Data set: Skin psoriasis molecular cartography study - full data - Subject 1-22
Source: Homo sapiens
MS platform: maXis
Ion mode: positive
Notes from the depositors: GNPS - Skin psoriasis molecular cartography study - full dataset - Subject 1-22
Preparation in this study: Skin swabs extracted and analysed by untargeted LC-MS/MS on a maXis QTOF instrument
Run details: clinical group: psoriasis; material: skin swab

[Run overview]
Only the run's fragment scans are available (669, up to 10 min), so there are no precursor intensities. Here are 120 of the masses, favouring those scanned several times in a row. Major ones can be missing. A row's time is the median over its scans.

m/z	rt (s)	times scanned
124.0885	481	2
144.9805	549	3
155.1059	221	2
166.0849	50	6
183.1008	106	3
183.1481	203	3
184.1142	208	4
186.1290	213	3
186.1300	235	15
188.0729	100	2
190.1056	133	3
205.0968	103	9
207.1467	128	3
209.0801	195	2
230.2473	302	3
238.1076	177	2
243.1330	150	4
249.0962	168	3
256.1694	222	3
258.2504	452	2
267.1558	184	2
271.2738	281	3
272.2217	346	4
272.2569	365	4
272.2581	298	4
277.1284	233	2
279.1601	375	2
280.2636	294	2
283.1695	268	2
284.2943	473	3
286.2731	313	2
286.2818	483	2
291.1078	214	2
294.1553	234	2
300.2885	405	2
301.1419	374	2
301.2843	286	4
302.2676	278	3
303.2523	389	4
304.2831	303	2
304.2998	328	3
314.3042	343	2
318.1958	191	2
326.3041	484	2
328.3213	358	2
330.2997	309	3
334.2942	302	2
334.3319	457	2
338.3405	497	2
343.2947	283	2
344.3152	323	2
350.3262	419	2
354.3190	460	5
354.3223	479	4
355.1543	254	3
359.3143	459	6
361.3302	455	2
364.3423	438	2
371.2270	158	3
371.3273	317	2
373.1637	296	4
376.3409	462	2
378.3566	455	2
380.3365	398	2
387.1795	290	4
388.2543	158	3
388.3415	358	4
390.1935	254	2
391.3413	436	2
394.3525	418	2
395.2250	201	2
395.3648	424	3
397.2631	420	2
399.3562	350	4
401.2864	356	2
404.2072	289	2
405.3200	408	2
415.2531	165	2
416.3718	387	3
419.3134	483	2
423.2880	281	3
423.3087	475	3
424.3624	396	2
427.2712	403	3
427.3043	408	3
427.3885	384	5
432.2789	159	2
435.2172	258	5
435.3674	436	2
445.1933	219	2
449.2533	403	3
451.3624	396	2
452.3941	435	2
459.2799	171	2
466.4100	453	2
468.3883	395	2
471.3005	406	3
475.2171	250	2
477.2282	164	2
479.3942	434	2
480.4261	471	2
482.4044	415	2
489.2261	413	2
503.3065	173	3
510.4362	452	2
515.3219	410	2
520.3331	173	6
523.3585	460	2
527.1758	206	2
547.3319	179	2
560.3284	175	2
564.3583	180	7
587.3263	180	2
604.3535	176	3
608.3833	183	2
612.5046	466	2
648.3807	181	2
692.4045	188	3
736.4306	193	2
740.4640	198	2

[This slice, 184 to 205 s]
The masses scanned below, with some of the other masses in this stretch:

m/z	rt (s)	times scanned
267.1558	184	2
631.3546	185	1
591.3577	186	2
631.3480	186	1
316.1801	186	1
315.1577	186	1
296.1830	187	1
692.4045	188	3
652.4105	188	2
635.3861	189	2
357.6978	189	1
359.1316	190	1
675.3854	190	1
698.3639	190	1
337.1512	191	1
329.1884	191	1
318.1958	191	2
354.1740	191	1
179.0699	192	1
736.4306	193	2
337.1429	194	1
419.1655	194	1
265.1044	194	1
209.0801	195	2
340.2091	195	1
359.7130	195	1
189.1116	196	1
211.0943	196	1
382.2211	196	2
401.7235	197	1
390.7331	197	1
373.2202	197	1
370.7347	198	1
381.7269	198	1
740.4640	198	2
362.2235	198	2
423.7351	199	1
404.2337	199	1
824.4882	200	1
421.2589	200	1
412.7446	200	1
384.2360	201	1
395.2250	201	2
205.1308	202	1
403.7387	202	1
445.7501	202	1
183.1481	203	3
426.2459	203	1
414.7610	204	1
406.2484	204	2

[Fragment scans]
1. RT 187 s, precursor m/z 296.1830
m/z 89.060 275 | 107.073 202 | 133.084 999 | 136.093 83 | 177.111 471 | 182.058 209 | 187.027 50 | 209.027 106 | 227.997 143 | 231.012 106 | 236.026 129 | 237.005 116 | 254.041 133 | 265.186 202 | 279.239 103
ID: Best ion formula, uncertain: C16H26NO4+. A better scan would help confirm this. Some main peaks are unassigned, so the spectrum may be mixed.

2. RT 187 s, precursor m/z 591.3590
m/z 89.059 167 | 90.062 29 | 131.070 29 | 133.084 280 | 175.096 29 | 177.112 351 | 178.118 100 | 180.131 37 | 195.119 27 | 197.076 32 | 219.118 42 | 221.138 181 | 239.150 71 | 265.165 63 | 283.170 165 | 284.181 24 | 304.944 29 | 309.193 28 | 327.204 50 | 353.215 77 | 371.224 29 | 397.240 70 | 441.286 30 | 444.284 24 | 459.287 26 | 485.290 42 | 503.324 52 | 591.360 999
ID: Likely HO-PEG13-OH, OCCOCCOCCOCCOCCOCCOCCOCCOCCOCCOCCOCCOCCO (C26H54O14, [M+H]+). Confidence 0.88. Likely class: Organooxygen compounds.
Ranked candidates for C26H54O14 [M+H]+:
  HO-PEG13-OH, OCCOCCOCCOCCOCCOCCOCCOCCOCCOCCOCCOCCOCCO 88%
  not listed 12%
Peak assignments:
  591.360 = precursor
  441.286 = C24H41O7+
  397.240 = C18H37O9+ from *CCOCCOCCOCCOCCOCCOCCOCCOCCO
  353.215 = C16H33O8+ from *CCOCCOCCOCCOCCOCCOCCOCCO
  309.193 = C14H29O7+ from *CCOCCOCCOCCOCCOCCOCCO
  283.170 = C19H23O2+
  265.165 = C12H25O6+ from *CCOCCOCCOCCOCCOCCO
  239.150 = C10H23O6+ from *OCCOCCOCCOCCOCCO
  221.138 = C10H21O5+ from *CCOCCOCCOCCOCCO
  219.118 = C17H15+
  177.112 = C8H17O4+ from *CCOCCOCCOCCO
  175.096 = C8H15O4+
  131.070 = C6H11O3+
  89.059 = C4H9O2+ from *CCOCCO

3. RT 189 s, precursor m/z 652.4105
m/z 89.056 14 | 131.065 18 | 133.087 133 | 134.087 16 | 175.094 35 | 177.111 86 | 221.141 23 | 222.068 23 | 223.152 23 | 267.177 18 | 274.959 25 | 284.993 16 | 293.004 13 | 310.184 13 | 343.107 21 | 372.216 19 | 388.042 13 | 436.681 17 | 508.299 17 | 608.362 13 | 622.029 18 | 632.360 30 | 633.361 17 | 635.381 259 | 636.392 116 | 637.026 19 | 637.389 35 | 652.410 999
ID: Likely HO-PEG14-OH, OCCOCCOCCOCCOCCOCCOCCOCCOCCOCCOCCOCCOCCOCCO (C28H58O15, [M+NH4]+). A better scan would help confirm this. Confidence 0.78.
Ranked candidates for C28H58O15 [M+NH4]+:
  HO-PEG14-OH, OCCOCCOCCOCCOCCOCCOCCOCCOCCOCCOCCOCCOCCOCCO 78%
  not listed 22%
Peak assignments:
  652.410 = precursor
  635.381 = C28H59O15+ loss of NH3
  310.184 = C13H28NO7+
  177.111 = C8H17O4+ from *CCOCCOCCOCCO
  133.087 = C6H13O3+ from *CCOCCOCCO

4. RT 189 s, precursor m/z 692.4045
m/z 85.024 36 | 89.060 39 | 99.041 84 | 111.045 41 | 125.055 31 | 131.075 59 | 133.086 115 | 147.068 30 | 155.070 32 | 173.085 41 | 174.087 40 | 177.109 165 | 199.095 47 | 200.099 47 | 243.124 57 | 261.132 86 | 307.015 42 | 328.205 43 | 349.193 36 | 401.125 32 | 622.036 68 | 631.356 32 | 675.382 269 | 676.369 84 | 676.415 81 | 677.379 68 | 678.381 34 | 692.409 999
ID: By mass alone: 111.045 C6H7O2+, 89.060 C4H9O2+.

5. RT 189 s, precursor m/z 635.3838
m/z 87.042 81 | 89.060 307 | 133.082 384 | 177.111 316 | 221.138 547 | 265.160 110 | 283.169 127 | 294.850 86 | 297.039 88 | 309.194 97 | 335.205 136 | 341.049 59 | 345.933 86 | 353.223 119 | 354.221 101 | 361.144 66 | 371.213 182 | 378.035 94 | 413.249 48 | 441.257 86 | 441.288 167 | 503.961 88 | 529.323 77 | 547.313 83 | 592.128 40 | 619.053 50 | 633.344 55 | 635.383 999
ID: Appears at about the same time as scan 3, and together they fit one molecule, C28H58O15, as [M+NH4]+ there and [M+H]+ here. Likely HO-PEG14-OH, OCCOCCOCCOCCOCCOCCOCCOCCOCCOCCOCCOCCOCCOCCO (C28H58O15, [M+H]+).

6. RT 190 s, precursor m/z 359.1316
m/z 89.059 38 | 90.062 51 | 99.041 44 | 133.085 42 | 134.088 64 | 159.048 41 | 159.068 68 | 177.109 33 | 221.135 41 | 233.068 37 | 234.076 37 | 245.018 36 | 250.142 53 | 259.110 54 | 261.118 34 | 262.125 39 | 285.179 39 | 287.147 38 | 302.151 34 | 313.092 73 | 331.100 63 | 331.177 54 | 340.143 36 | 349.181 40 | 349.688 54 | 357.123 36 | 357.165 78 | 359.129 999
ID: Best ion formula, uncertain: C14H24NaO9+. This ion alone may not settle the call.

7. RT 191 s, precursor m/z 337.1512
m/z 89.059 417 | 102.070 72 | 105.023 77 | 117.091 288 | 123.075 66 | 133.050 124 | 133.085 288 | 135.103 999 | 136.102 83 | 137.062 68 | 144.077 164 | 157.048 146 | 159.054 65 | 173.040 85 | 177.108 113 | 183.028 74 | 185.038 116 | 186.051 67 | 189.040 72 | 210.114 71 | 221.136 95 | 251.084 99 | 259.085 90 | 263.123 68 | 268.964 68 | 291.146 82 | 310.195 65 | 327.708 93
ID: Composition C14H25O9+; not identified further. A better scan would help confirm this.

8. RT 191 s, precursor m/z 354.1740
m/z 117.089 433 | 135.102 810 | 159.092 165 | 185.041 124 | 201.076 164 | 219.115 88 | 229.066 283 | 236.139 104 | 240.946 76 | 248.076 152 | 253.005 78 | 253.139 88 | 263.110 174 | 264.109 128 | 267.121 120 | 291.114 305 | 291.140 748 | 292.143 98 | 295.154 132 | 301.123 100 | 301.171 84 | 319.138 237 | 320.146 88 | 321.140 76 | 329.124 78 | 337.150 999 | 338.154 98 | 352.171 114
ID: Best ion formula, uncertain: C14H28NO9+. A better scan would help confirm this. Some main peaks are unassigned, so the spectrum may be mixed.

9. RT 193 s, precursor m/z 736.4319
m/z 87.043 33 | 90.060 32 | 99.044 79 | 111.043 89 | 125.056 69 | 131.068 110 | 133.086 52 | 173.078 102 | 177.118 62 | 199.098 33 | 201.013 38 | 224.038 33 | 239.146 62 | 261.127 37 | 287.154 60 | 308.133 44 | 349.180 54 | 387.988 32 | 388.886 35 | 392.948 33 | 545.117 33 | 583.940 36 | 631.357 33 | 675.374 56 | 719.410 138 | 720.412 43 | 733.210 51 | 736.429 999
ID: By mass alone: 133.086 C6H13O3+, 87.043 C4H7O2+.

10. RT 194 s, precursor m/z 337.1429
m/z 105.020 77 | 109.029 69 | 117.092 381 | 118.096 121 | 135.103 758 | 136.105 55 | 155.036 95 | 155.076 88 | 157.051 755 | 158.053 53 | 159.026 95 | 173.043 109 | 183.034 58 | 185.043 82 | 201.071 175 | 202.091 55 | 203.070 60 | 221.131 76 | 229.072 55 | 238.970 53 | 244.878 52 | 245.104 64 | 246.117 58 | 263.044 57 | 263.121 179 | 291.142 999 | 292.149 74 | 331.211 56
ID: By mass alone: 117.092 C6H13O2+, 109.029 C6H5O2+.

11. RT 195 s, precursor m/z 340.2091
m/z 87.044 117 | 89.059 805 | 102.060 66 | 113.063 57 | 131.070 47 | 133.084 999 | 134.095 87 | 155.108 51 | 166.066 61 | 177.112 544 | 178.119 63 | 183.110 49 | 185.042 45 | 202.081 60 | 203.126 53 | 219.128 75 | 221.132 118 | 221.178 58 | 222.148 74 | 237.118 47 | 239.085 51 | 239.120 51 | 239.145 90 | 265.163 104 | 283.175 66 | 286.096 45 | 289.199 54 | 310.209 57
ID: Best ion formula, uncertain: C16H31NNaO5+. This ion alone may not settle the call. Confidence 0.69.
Peak assignments:
  289.199 = C15H29O5+ loss of CH2NNa
  203.126 = C10H19O4+
  185.042 = C6H10NaO5+
  178.119 = C9H17NNaO+
  177.112 = C8H17O4+
  155.108 = C9H15O2+
  134.095 = C9H12N+
  131.070 = C6H11O3+
  89.059 = C4H9O2+
  87.044 = C4H7O2+

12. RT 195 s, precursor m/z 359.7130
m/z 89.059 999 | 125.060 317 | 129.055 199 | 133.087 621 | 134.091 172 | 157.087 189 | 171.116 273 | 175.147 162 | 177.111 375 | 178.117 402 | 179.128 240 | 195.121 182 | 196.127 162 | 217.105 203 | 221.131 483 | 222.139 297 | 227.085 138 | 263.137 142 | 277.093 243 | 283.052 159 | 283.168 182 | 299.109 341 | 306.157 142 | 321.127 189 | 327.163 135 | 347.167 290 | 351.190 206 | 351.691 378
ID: By mass alone: 133.087 C6H13O3+, 129.055 C6H9O3+, 89.059 C4H9O2+.

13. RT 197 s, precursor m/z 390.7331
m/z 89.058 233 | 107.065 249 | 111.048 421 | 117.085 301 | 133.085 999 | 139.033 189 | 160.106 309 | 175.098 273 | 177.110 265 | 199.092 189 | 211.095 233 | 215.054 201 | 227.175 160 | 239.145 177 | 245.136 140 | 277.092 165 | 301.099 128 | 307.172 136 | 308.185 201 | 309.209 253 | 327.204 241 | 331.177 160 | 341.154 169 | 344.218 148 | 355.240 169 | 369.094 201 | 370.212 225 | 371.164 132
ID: By mass alone: 89.058 C4H9O2+.

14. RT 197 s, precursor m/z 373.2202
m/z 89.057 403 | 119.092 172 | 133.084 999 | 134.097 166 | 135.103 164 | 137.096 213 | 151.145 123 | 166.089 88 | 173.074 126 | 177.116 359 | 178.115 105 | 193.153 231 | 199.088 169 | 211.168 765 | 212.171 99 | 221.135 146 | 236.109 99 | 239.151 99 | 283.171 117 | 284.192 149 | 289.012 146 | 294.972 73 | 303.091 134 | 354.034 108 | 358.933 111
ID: Composition C19H33O7+; not identified further. A better scan would help confirm this. Some main peaks are unassigned, so the spectrum may be mixed.

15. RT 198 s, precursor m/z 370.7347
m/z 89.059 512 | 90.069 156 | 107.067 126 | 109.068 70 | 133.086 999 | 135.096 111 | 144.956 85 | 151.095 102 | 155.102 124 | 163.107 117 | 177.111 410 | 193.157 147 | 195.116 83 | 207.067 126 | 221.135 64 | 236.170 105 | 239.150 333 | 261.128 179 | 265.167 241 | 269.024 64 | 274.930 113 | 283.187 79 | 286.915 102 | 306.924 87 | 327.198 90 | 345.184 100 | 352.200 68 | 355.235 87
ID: By mass alone: 163.107 C6H15N2O3+, 89.059 C4H9O2+.

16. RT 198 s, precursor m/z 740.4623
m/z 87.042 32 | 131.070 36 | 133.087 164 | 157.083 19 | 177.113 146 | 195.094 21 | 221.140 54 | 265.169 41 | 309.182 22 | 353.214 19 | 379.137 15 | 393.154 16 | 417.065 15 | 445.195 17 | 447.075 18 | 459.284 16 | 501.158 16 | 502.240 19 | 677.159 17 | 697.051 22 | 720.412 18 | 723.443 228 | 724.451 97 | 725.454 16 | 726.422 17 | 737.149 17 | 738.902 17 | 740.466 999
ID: Best ion formula, uncertain: C32H70NO17+. Confidence 0.90. Likely class: Organooxygen compounds.
Peak assignments:
  740.466 = precursor
  393.154 = C20H25O8+
  379.137 = C19H23O8+
  353.214 = C16H33O8+
  265.169 = C15H23NO3+•
  221.140 = C13H19NO2+•
  177.113 = C8H17O4+
  131.070 = C6H11O3+

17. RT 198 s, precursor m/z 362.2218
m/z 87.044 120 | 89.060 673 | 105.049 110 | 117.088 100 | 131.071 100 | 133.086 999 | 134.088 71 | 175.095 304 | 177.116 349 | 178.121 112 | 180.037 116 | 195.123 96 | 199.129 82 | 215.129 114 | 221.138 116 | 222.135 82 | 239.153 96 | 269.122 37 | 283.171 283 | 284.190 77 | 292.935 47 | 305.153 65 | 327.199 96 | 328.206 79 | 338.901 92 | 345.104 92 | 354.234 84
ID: By mass alone: 89.060 C4H9O2+, 87.044 C4H7O2+.

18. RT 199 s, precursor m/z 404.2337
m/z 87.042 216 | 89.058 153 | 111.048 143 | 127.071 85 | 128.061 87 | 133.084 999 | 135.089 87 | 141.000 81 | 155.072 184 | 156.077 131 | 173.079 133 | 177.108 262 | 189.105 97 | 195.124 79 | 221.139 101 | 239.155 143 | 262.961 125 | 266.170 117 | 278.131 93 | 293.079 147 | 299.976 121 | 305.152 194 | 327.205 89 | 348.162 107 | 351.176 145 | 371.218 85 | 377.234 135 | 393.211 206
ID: Best ion formula, uncertain: C25H30N3O2+. Confidence 0.68.
Peak assignments:
  327.205 = C20H27N2O2+ loss of C5H3N
  239.155 = C16H19N2+
  156.077 = C6H10N3O2+
  155.072 = C11H9N+•

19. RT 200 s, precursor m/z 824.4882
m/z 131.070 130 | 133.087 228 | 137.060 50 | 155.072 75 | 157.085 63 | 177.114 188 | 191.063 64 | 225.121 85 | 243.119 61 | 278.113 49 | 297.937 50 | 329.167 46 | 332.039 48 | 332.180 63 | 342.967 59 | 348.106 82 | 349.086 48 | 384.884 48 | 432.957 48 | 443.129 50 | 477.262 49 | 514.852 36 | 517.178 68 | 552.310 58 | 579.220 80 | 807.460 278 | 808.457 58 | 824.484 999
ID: Mass differences fit NH3 to 807.460. By mass alone: 133.087 C6H13O3+.

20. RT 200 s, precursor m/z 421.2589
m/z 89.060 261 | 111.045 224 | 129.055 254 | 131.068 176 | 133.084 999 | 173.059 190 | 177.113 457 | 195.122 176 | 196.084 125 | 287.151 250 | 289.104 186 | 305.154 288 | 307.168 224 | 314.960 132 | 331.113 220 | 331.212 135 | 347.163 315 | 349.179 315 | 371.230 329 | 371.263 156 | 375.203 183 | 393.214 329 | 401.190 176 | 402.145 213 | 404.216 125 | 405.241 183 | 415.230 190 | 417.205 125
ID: By mass alone: 111.045 C6H7O2+, 89.060 C4H9O2+.

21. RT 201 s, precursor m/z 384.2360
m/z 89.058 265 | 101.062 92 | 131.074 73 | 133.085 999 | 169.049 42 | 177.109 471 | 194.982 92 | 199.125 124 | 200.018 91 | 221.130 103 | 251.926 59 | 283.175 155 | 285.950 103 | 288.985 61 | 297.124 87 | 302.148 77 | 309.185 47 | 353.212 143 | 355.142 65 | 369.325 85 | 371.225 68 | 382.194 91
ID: Best ion formula, uncertain: C20H34NO6+. A better scan would help confirm this.

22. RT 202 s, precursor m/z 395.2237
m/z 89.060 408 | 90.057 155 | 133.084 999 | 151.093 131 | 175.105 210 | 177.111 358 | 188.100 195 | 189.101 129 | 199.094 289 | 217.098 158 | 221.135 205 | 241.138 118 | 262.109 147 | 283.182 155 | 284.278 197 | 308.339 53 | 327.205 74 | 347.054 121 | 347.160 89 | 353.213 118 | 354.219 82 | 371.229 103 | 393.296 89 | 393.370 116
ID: Mass differences fit C2H2O to 353.213. By mass alone: 89.060 C4H9O2+.

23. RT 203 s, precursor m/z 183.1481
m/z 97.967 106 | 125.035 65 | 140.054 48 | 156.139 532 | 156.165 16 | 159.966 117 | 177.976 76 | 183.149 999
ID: Likely formula C10H18N2O ([M+H]+, ion C10H19N2O+). Confidence 0.85.
Peak assignments:
  183.149 = precursor
  156.139 = C9H18NO+ loss of HCN

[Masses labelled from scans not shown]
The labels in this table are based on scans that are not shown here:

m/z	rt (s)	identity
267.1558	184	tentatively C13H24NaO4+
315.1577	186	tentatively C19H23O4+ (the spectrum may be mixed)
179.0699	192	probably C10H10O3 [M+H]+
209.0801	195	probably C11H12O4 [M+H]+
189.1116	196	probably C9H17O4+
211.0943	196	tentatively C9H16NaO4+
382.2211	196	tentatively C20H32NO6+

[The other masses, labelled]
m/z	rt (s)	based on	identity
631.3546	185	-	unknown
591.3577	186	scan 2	likely HO-PEG13-OH, C26H54O14 [M+H]+, usually a lab contaminant
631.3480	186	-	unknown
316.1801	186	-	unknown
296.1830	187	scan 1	tentatively C16H26NO4+ (the spectrum may be mixed), in a PEG-type series, so probably a contaminant
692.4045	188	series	probably a PEG-type polymer or detergent, in a series 44.026 Da apart in neutral mass
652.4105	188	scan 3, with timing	probably [M+NH4]+ of the molecule that gives 635.3861 (likely HO-PEG14-OH), usually a lab contaminant
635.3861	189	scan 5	likely HO-PEG14-OH, C28H58O15 [M+H]+, usually a lab contaminant
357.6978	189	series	probably a PEG-type polymer or detergent, in a series 44.026 Da apart in neutral mass
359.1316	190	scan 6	tentatively C14H24NaO9+
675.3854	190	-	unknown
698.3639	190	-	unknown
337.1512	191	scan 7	probably C14H25O9+
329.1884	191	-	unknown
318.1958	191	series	probably a PEG-type polymer or detergent, in a series 44.026 Da apart in neutral mass
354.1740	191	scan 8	tentatively C14H28NO9+ (the spectrum may be mixed)
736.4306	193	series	probably a PEG-type polymer or detergent, in a series 44.026 Da apart in neutral mass
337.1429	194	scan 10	unknown
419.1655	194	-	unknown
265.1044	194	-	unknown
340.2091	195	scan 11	tentatively C16H31NNaO5+, in a PEG-type series, so probably a contaminant
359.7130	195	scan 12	unknown
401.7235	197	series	probably a PEG-type polymer or detergent, in a series 44.026 Da apart in neutral mass
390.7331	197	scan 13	unknown
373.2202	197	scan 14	probably C19H33O7+ (the spectrum may be mixed)
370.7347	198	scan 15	unknown
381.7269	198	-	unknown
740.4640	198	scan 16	tentatively C32H70NO17+
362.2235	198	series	probably a PEG-type polymer or detergent, in a series 44.026 Da apart in neutral mass
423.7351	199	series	probably a PEG-type polymer or detergent, in a series 44.026 Da apart in neutral mass
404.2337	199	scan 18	tentatively C25H30N3O2+
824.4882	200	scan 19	unknown
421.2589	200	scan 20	unknown
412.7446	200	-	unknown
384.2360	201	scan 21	tentatively C20H34NO6+, in a PEG-type series, so probably a contaminant
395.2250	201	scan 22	unknown
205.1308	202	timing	probably [M+Na]+ of the molecule that gives 183.1481 (C10H18N2O)
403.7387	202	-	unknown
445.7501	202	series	probably a PEG-type polymer or detergent, in a series 44.026 Da apart in neutral mass
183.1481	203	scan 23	probably C10H18N2O [M+H]+
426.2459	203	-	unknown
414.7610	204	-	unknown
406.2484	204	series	probably a PEG-type polymer or detergent, in a series 44.026 Da apart in neutral mass

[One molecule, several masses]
- At 189 s, 2 masses probably come from one molecule, likely HO-PEG14-OH (C28H58O15), usually a lab contaminant: 635.3861 [M+H]+ and 652.4105 [M+NH4]+.
- At 203 s, 2 masses probably come from one molecule, C10H18N2O: 183.1481 [M+H]+ and 205.1308 [M+Na]+.